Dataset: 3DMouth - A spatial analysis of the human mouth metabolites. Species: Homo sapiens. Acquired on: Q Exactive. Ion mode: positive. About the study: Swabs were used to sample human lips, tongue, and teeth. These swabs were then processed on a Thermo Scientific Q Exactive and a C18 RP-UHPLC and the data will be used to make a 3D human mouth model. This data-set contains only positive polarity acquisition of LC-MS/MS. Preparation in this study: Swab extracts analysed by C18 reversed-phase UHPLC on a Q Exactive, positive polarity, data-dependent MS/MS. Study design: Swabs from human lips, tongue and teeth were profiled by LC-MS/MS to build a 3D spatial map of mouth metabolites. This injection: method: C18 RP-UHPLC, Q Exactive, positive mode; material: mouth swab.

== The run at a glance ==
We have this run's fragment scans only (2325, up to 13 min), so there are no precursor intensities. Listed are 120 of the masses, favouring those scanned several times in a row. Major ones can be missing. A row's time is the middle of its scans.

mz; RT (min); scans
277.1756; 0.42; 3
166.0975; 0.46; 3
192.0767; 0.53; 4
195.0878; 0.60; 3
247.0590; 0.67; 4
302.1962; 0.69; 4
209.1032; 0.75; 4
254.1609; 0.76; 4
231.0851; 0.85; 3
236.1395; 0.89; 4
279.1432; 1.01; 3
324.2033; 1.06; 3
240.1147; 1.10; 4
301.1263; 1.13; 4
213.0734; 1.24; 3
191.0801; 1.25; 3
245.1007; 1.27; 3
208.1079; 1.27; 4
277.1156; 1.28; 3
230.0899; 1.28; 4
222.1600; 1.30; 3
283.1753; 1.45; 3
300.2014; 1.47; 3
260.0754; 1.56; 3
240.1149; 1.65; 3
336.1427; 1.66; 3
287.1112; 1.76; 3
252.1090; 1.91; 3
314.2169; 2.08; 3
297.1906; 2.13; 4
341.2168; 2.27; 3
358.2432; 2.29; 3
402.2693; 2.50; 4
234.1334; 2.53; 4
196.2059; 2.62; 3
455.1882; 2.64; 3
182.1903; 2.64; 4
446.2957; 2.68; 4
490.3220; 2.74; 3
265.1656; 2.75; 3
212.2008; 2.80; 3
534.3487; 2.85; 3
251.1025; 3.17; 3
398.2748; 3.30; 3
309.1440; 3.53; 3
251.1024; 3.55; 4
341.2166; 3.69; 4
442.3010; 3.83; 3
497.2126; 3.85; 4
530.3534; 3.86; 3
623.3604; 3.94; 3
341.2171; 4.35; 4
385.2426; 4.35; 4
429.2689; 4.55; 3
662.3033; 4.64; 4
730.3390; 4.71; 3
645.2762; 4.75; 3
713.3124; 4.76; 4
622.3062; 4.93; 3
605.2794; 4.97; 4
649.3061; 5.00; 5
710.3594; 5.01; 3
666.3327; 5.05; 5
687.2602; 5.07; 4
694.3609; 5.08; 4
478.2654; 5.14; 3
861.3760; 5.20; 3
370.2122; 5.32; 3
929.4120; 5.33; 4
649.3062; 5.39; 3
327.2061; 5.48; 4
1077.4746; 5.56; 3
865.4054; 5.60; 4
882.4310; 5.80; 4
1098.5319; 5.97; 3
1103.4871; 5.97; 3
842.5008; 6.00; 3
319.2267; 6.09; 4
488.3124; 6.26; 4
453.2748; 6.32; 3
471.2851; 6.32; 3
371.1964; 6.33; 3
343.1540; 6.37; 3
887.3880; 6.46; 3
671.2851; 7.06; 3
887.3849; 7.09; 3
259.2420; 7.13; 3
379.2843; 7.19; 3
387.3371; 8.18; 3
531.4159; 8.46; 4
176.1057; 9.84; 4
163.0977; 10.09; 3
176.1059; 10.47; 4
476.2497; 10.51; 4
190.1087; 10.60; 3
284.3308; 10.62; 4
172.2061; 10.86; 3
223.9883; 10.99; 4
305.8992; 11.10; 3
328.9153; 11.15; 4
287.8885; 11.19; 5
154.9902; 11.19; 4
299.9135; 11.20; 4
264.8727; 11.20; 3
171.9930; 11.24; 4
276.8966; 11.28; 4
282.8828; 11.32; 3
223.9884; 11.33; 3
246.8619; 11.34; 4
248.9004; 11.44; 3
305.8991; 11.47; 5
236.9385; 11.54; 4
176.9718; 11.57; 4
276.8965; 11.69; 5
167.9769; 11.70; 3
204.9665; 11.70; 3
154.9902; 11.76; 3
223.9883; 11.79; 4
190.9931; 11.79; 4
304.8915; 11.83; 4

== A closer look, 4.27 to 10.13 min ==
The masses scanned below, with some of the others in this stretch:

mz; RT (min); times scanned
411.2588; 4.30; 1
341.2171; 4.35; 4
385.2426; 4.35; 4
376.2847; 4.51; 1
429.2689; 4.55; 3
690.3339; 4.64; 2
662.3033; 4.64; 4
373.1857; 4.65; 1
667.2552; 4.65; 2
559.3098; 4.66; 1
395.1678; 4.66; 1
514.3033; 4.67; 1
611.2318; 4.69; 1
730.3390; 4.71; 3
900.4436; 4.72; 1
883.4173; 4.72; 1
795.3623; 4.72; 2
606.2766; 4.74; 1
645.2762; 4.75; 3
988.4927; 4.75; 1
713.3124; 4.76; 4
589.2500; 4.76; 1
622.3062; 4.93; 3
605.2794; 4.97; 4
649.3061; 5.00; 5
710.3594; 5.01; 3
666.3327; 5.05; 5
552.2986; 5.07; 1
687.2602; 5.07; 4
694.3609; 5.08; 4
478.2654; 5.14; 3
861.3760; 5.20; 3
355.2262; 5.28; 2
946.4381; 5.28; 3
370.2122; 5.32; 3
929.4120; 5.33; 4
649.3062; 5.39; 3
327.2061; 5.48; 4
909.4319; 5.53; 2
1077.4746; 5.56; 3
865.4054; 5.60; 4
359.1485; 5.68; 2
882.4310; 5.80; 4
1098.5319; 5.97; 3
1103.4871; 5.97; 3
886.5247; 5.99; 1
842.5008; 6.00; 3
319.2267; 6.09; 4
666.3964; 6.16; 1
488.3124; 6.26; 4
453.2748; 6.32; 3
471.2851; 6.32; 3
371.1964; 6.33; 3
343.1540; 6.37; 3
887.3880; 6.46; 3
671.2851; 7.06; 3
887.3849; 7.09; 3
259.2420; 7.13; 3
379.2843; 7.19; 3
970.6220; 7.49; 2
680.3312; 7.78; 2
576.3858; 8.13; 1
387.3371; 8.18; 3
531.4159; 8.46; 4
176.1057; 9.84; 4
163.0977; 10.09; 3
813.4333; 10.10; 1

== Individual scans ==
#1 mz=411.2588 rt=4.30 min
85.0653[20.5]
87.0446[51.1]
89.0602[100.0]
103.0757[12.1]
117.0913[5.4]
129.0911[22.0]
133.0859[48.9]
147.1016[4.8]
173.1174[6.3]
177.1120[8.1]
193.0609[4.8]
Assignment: Likely formula C19H38O9 ([M+H]+, ion C19H39O9+). (p = 0.95). Likely class: Organooxygen compounds.
Peak formulas, by exact mass:
177.1120 C8H17O4+
173.1174 C9H17O3+
147.1016 C7H15O3+
129.0911 C7H13O2+
117.0913 C6H13O2+
103.0757 C5H11O2+
89.0602 C4H9O2+
87.0446 C4H7O2+
85.0653 C5H9O+
Possible structures for C19H38O9 [M+H]+ (probability):
C=CCOCCOCCOCCOCCOCCOCCOCCOCCO 41%
C=C(C)OCCOCCOCCOCCOCCOCCOCCOCCO 5%
not listed 54%

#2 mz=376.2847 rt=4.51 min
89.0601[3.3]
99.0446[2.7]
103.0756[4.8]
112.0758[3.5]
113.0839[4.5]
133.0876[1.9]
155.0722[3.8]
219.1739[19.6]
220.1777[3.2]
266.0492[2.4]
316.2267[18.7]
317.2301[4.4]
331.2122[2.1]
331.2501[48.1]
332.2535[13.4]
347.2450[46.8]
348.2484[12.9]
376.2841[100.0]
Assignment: Best ion formula, uncertain: C23H38NO3+. (p = 0.56).
Peak formulas, by exact mass:
376.2841 precursor
347.2450 C21H33NO3+•
331.2501 C21H33NO2+•
316.2267 C20H30NO2+ (loss of C3H8O)
219.1739 C15H23O+
112.0758 C6H10NO+
103.0756 C5H11O2+
99.0446 C5H7O2+

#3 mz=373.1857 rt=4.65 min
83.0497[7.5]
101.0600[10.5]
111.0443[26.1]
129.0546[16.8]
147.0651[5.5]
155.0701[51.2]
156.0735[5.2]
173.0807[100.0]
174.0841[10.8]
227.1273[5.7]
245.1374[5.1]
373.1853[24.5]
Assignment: Likely formula C18H28O8 ([M+H]+, ion C18H29O8+). (p = 0.87).
Peak formulas, by exact mass:
373.1853 precursor
245.1374 C12H21O5+
227.1273 C12H19O4+
173.0807 C8H13O4+
147.0651 C6H11O4+
129.0546 C6H9O3+
111.0443 C6H7O2+
101.0600 C5H9O2+
83.0497 C5H7O+
Possible structures for C18H28O8 [M+H]+ (probability):
O=C1CCCCC(=O)OCCOC(=O)CCCCC(=O)OCCCCO1 (in silico) 12%
O=C1CCCCC(=O)OCCCCOC(=O)CCC(=O)OCCCCO1 (in silico) 3%
not listed 85%

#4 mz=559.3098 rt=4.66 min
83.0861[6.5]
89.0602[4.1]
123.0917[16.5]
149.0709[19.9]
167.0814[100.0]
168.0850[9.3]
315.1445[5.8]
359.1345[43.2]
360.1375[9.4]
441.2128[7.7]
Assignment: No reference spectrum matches. No formula scored well. By mass alone: 123.0917 C7H11N2+, 83.0861 C6H11+.

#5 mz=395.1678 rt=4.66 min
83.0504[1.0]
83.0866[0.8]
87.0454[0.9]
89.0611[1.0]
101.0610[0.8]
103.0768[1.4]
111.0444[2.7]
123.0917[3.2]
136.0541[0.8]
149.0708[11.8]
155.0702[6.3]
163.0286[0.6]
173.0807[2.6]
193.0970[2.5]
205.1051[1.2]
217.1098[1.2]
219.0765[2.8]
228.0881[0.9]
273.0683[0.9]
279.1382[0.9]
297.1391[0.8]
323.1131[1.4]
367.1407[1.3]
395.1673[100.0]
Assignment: Comes out with scan 3, and together they fit one molecule, C18H28O8, as [M+H]+ there and [M+Na]+ here. That would make the ion C18H28NaO8+.

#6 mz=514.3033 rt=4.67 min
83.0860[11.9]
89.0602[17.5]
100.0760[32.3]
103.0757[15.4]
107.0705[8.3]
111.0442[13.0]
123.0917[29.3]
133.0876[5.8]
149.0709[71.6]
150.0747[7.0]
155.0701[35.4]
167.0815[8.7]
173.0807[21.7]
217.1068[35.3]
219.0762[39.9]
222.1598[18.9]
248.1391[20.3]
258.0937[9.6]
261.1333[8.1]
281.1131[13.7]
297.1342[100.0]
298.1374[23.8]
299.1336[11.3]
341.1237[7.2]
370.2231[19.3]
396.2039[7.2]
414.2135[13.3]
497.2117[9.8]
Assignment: Best ion formula, uncertain: C27H40N5O5+. (p = 0.54).
Peak formulas, by exact mass:
414.2135 C21H28N5O4+
396.2039 C21H26N5O3+
370.2231 C20H28N5O2+
341.1237 C17H17N4O4+
299.1336 C12H19N4O5+
297.1342 C16H17N4O2+
281.1131 C13H17N2O5+
261.1333 C13H17N4O2+
248.1391 C13H18N3O2+
222.1598 C12H20N3O+
219.0762 C11H11N2O3+
173.0807 C8H13O4+
167.0815 C8H11N2O2+
149.0709 C8H9N2O+
123.0917 C7H11N2+
111.0442 C6H7O2+
107.0705 C4H11O3+
103.0757 C5H11O2+
100.0760 C5H10NO+
83.0860 C6H11+

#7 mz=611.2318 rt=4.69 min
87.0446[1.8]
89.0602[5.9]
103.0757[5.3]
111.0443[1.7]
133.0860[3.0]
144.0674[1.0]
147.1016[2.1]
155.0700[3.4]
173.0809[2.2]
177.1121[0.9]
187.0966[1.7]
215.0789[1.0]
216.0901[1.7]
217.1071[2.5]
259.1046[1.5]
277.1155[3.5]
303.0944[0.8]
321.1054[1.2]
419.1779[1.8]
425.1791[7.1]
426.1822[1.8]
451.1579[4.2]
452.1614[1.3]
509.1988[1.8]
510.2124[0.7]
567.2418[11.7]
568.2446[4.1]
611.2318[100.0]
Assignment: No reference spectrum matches. No formula scored well. Neutral losses: CO2 to 567.2418. By mass alone: 89.0602 C4H9O2+, 87.0446 C4H7O2+.

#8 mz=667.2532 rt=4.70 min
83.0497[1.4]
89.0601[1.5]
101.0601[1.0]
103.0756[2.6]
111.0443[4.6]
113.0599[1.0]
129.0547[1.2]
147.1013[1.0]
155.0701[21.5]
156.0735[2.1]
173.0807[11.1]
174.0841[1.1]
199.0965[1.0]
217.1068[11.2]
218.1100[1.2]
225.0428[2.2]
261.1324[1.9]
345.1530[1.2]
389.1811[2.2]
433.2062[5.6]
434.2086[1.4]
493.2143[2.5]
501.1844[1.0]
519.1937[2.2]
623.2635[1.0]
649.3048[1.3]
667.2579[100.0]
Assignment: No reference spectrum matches. No formula scored well. By mass alone: 89.0601 C4H9O2+, 83.0497 C5H7O+.

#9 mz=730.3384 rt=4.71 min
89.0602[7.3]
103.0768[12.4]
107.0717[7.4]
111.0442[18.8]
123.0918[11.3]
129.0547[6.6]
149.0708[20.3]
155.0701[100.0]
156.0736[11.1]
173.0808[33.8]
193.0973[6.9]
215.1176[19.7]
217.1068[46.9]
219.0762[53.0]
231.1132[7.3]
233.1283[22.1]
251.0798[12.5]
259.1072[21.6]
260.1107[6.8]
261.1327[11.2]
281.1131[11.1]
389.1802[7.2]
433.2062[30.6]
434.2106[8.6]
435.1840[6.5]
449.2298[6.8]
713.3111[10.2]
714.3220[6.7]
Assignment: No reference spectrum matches. Formula candidates: C29H48N9O13+, score 0.43. Neutral losses: NH3 to 713.3111. By mass alone: 123.0918 C7H11N2+, 89.0602 C4H9O2+.

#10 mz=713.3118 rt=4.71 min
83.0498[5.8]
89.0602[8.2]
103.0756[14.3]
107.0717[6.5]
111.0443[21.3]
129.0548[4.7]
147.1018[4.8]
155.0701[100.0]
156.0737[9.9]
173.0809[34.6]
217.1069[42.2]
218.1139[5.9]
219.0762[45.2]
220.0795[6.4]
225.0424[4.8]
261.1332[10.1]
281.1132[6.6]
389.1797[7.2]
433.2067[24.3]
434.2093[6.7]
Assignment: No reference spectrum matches. No formula scored well. By mass alone: 89.0602 C4H9O2+, 83.0498 C5H7O+.

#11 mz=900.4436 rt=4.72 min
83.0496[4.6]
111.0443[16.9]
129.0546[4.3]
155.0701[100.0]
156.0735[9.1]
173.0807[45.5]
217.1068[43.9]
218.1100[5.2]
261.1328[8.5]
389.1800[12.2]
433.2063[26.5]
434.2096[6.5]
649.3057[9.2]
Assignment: Likely formula C40H66O21 ([M+NH4]+, ion C40H70NO21+). (p = 0.85).
Peak formulas, by exact mass:
649.3057 C30H49O15+
433.2063 C20H33O10+
389.1800 C18H29O9+
261.1328 C12H21O6+
217.1068 C10H17O5+
173.0807 C8H13O4+
129.0546 C6H9O3+
111.0443 C6H7O2+
83.0496 C5H7O+

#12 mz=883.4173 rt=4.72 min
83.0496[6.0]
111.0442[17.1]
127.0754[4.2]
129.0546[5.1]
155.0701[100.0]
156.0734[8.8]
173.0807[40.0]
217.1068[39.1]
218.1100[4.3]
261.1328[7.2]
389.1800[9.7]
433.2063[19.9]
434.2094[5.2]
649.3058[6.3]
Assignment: Appears at about the same time as scan 11, and the two masses fit one molecule, C40H66O21, as [M+NH4]+ there and [M+H]+ here. That would make the ion C40H67O21+.
Peak formulas, by exact mass:
649.3058 C30H49O15+
433.2063 C20H33O10+
389.1800 C18H29O9+
261.1328 C12H21O6+
217.1068 C10H17O5+
173.0807 C8H13O4+
129.0546 C6H9O3+
127.0754 C7H11O2+
111.0442 C6H7O2+
83.0496 C5H7O+

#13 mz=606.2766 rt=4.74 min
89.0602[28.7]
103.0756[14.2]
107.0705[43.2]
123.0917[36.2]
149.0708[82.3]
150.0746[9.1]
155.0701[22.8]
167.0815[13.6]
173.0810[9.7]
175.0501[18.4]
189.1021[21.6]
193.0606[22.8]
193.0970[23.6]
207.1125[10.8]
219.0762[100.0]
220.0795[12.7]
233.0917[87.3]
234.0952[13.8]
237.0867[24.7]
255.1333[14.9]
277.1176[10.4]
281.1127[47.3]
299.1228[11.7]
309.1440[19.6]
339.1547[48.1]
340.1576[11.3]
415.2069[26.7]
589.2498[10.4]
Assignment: Best ion formula, uncertain: C28H40N5O10+. (p = 0.65).
Peak formulas, by exact mass:
589.2498 C28H37N4O10+ (loss of NH3)
415.2069 C19H31N2O8+
339.1547 C16H23N2O6+
309.1440 C15H21N2O5+
299.1228 C13H19N2O6+
281.1127 C13H17N2O5+
277.1176 C14H17N2O4+
255.1333 C12H19N2O4+
237.0867 C11H13N2O4+
233.0917 C12H13N2O3+
219.0762 C11H11N2O3+
207.1125 C11H15N2O2+
193.0970 C10H13N2O2+
193.0606 C9H9N2O3+
189.1021 C11H13N2O+
175.0501 C9H7N2O2+
167.0815 C8H11N2O2+
149.0708 C8H9N2O+
123.0917 C7H11N2+
107.0705 C4H11O3+
103.0756 C5H11O2+
89.0602 C4H9O2+

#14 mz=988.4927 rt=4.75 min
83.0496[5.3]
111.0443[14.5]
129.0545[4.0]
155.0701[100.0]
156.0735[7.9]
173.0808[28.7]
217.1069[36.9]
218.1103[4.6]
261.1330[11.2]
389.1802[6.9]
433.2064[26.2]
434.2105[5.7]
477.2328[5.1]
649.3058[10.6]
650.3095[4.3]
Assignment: Likely formula C44H74O23 ([M+NH4]+, ion C44H78NO23+). (p = 0.78).
Peak formulas, by exact mass:
649.3058 C30H49O15+
477.2328 C22H37O11+
433.2064 C20H33O10+
389.1802 C18H29O9+
261.1330 C12H21O6+
217.1069 C10H17O5+
173.0808 C8H13O4+
129.0545 C6H9O3+
111.0443 C6H7O2+
83.0496 C5H7O+

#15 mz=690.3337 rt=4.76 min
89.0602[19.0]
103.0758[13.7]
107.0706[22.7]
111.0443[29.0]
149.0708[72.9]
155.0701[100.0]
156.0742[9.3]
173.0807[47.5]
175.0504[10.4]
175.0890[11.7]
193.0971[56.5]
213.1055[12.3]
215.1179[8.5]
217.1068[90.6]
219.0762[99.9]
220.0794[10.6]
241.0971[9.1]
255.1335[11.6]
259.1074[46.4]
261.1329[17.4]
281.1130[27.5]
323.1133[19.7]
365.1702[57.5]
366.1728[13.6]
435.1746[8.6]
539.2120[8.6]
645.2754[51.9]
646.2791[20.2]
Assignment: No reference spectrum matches. No formula scored well. Neutral losses: C2H7N to 645.2754. By mass alone: 107.0706 C4H11O3+, 89.0602 C4H9O2+.

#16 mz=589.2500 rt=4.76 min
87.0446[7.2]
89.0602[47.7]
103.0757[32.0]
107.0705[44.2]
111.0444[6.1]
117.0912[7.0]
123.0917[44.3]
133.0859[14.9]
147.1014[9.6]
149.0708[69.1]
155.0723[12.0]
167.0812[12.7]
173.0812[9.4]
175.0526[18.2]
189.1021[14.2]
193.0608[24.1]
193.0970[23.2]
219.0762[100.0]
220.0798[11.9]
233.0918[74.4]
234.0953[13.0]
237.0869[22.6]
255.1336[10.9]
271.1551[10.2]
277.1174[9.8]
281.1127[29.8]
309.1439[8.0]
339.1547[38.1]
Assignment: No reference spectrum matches. No formula scored well. By mass alone: 123.0917 C7H11N2+, 107.0705 C4H11O3+, 89.0602 C4H9O2+, 87.0446 C4H7O2+.

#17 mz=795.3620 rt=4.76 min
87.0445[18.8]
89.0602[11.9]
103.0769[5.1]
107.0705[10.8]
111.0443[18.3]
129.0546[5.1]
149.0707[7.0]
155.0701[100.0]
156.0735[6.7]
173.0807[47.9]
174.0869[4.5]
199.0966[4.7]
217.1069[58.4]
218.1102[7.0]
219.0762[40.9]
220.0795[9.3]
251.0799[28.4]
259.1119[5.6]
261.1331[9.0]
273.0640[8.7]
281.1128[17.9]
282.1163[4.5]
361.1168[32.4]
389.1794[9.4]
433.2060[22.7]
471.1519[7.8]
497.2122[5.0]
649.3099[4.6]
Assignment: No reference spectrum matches. No formula scored well. By mass alone: 107.0705 C4H11O3+, 89.0602 C4H9O2+, 87.0445 C4H7O2+.

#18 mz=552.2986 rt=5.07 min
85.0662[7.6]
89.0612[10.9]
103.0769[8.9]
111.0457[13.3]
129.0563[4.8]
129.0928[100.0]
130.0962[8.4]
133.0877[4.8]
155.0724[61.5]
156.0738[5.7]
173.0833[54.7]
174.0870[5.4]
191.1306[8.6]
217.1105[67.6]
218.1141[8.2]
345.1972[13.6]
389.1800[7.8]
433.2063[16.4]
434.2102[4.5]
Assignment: Best ion formula, uncertain: C25H46NO12+. (p = 0.66).
Peak formulas, by exact mass:
433.2063 C20H33O10+
389.1800 C18H29O9+
217.1105 C13H15NO2+•
173.0833 C11H11NO+•

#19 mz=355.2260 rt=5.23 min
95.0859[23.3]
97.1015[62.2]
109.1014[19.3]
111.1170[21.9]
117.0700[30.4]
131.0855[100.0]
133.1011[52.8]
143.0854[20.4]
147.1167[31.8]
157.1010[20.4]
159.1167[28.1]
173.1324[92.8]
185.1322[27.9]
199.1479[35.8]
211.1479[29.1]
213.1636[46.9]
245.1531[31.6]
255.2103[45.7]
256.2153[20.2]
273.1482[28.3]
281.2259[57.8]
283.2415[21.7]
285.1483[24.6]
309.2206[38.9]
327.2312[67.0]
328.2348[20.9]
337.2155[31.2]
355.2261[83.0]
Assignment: Composition C23H31O3+; not identified further. (p = 0.99).
Peak formulas, by exact mass:
355.2261 precursor
337.2155 C23H29O2+ (loss of H2O)
327.2312 C22H31O2+ (loss of CO)
309.2206 C22H29O+ (loss of CH2O2)
285.1483 C18H21O3+ (loss of C5H10)
283.2415 C21H31+ (loss of C2O3)
281.2259 C21H29+ (loss of C2H2O3)
273.1482 C17H21O3+ (loss of C6H10)
255.2103 C19H27+
245.1531 C16H21O2+
213.1636 C16H21+
211.1479 C16H19+
199.1479 C15H19+
185.1322 C14H17+
173.1324 C13H17+
159.1167 C12H15+
157.1010 C12H13+
147.1167 C11H15+
143.0854 C11H11+
131.0855 C10H11+
117.0700 C9H9+
111.1170 C8H15+
109.1014 C8H13+
97.1015 C7H13+
95.0859 C7H11+

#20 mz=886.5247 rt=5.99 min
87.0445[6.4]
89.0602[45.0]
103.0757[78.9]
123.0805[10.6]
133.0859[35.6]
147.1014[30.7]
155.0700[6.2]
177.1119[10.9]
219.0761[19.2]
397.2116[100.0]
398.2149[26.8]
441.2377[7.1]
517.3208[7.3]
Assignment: Best ion formula, uncertain: C44H76N3O15+. (p = 0.52).
Peak formulas, by exact mass:
517.3208 C23H49O12+
441.2377 C25H33N2O5+
397.2116 C23H29N2O4+
219.0761 C11H11N2O3+
177.1119 C8H17O4+
147.1014 C7H15O3+
123.0805 C8H11O+
103.0757 C5H11O2+
89.0602 C4H9O2+
87.0445 C4H7O2+

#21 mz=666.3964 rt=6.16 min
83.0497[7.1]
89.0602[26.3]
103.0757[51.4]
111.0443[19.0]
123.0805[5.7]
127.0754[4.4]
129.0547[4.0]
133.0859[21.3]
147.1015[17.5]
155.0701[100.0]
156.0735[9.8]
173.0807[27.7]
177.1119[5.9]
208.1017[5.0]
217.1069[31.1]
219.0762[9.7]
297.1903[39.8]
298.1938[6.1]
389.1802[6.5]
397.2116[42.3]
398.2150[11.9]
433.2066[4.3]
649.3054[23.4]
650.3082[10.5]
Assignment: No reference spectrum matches. No formula scored well. By mass alone: 89.0602 C4H9O2+, 83.0497 C5H7O+.

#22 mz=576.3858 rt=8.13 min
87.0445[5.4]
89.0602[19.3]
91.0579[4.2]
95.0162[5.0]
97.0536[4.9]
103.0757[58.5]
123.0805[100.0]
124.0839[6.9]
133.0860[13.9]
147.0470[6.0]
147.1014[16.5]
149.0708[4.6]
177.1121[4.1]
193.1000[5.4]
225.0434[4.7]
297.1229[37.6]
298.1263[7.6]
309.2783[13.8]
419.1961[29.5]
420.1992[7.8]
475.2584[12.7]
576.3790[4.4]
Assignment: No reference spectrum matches. No formula scored well. By mass alone: 89.0602 C4H9O2+, 87.0445 C4H7O2+.

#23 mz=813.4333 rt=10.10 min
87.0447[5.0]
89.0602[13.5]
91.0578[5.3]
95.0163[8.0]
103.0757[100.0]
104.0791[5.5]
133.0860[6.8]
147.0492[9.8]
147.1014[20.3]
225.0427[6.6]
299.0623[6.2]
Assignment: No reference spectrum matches. No formula scored well. By mass alone: 89.0602 C4H9O2+, 87.0447 C4H7O2+.

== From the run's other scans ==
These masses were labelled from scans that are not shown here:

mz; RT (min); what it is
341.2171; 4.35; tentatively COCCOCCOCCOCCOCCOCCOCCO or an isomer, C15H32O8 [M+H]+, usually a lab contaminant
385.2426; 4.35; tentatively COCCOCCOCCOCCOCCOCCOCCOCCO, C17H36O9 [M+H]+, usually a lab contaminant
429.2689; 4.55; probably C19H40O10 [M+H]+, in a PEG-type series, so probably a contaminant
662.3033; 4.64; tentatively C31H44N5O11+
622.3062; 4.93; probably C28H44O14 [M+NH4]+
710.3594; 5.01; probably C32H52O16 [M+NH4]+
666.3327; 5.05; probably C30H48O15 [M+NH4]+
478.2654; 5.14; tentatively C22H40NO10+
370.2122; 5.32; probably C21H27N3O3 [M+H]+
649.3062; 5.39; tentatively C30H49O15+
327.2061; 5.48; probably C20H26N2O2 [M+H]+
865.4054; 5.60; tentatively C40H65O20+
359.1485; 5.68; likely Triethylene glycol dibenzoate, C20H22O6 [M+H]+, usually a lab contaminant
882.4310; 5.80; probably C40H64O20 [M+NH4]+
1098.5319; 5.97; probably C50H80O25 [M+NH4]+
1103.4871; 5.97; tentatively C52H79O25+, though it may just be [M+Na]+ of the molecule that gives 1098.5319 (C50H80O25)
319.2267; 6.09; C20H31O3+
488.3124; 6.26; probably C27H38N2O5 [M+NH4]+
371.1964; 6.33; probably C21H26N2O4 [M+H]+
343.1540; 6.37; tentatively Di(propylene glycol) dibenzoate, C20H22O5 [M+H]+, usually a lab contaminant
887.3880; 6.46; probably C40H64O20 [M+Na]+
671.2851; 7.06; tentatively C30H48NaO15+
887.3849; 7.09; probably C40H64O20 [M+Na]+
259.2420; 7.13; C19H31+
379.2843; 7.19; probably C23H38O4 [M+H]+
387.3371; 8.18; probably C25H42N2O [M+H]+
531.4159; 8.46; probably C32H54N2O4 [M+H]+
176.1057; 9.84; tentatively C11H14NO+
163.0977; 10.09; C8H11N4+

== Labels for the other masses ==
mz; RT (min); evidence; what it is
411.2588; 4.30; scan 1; probably C19H38O9 [M+H]+
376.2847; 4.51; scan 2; tentatively C23H38NO3+
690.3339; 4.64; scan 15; unknown
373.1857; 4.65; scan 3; probably C18H28O8 [M+H]+
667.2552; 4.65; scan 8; unknown
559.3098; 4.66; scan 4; unknown
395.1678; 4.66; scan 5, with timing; probably [M+Na]+ of the molecule that gives 373.1857 (C18H28O8)
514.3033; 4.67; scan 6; tentatively C27H40N5O5+
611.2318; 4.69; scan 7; unknown
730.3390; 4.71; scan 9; unknown
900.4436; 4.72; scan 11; probably C40H66O21 [M+NH4]+
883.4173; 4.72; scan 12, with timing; probably [M+H]+ of the molecule that gives 900.4436 (C40H66O21)
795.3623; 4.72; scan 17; unknown
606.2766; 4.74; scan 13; tentatively C28H40N5O10+
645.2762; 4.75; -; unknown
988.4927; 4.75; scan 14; probably C44H74O23 [M+NH4]+
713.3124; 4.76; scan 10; unknown
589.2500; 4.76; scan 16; unknown
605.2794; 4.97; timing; probably [M+H]+ of the molecule that gives 622.3062 (C28H44O14)
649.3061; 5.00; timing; probably [M+H]+ of the molecule that gives 666.3327 (C30H48O15)
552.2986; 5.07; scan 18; tentatively C25H46NO12+
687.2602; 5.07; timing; probably [M+K]+ of the molecule that gives 666.3327 (C30H48O15)
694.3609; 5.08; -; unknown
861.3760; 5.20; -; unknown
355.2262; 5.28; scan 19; C23H31O3+
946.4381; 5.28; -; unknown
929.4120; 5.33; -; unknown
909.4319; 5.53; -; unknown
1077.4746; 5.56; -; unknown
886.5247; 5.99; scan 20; tentatively C44H76N3O15+
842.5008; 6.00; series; probably an ethoxylated polymer, one of a series 44.026 Da apart in neutral mass
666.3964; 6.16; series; probably an ethoxylated polymer, one of a series 44.026 Da apart in neutral mass
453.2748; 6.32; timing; probably [M+H-H2O]+ of the molecule that gives 488.3124 (C27H38N2O5)
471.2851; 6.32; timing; probably [M+H]+ of the molecule that gives 488.3124 (C27H38N2O5)
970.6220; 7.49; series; probably an ethoxylated polymer, one of a series 44.026 Da apart in neutral mass
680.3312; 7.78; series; probably an ethoxylated polymer, one of a series 44.026 Da apart in neutral mass
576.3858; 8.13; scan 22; unknown
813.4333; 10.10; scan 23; unknown

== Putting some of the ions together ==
- At 4.65 min, 2 masses probably come from one molecule, C18H28O8: 373.1857 [M+H]+ and 395.1678 [M+Na]+.
- At 4.72 min, 2 masses probably come from one molecule, C40H66O21: 900.4436 [M+NH4]+ and 883.4173 [M+H]+.
- At 4.93 min, 2 masses probably come from one molecule, C28H44O14: 622.3062 [M+NH4]+ and 605.2794 [M+H]+.
- At 5.05 min, 3 masses probably come from one molecule, C30H48O15: 666.3327 [M+NH4]+, 649.3061 [M+H]+ and 687.2602 [M+K]+.
- At 6.26 min, 3 masses probably come from one molecule, C27H38N2O5: 488.3124 [M+NH4]+, 471.2851 [M+H]+ and 453.2748 [M+H-H2O]+.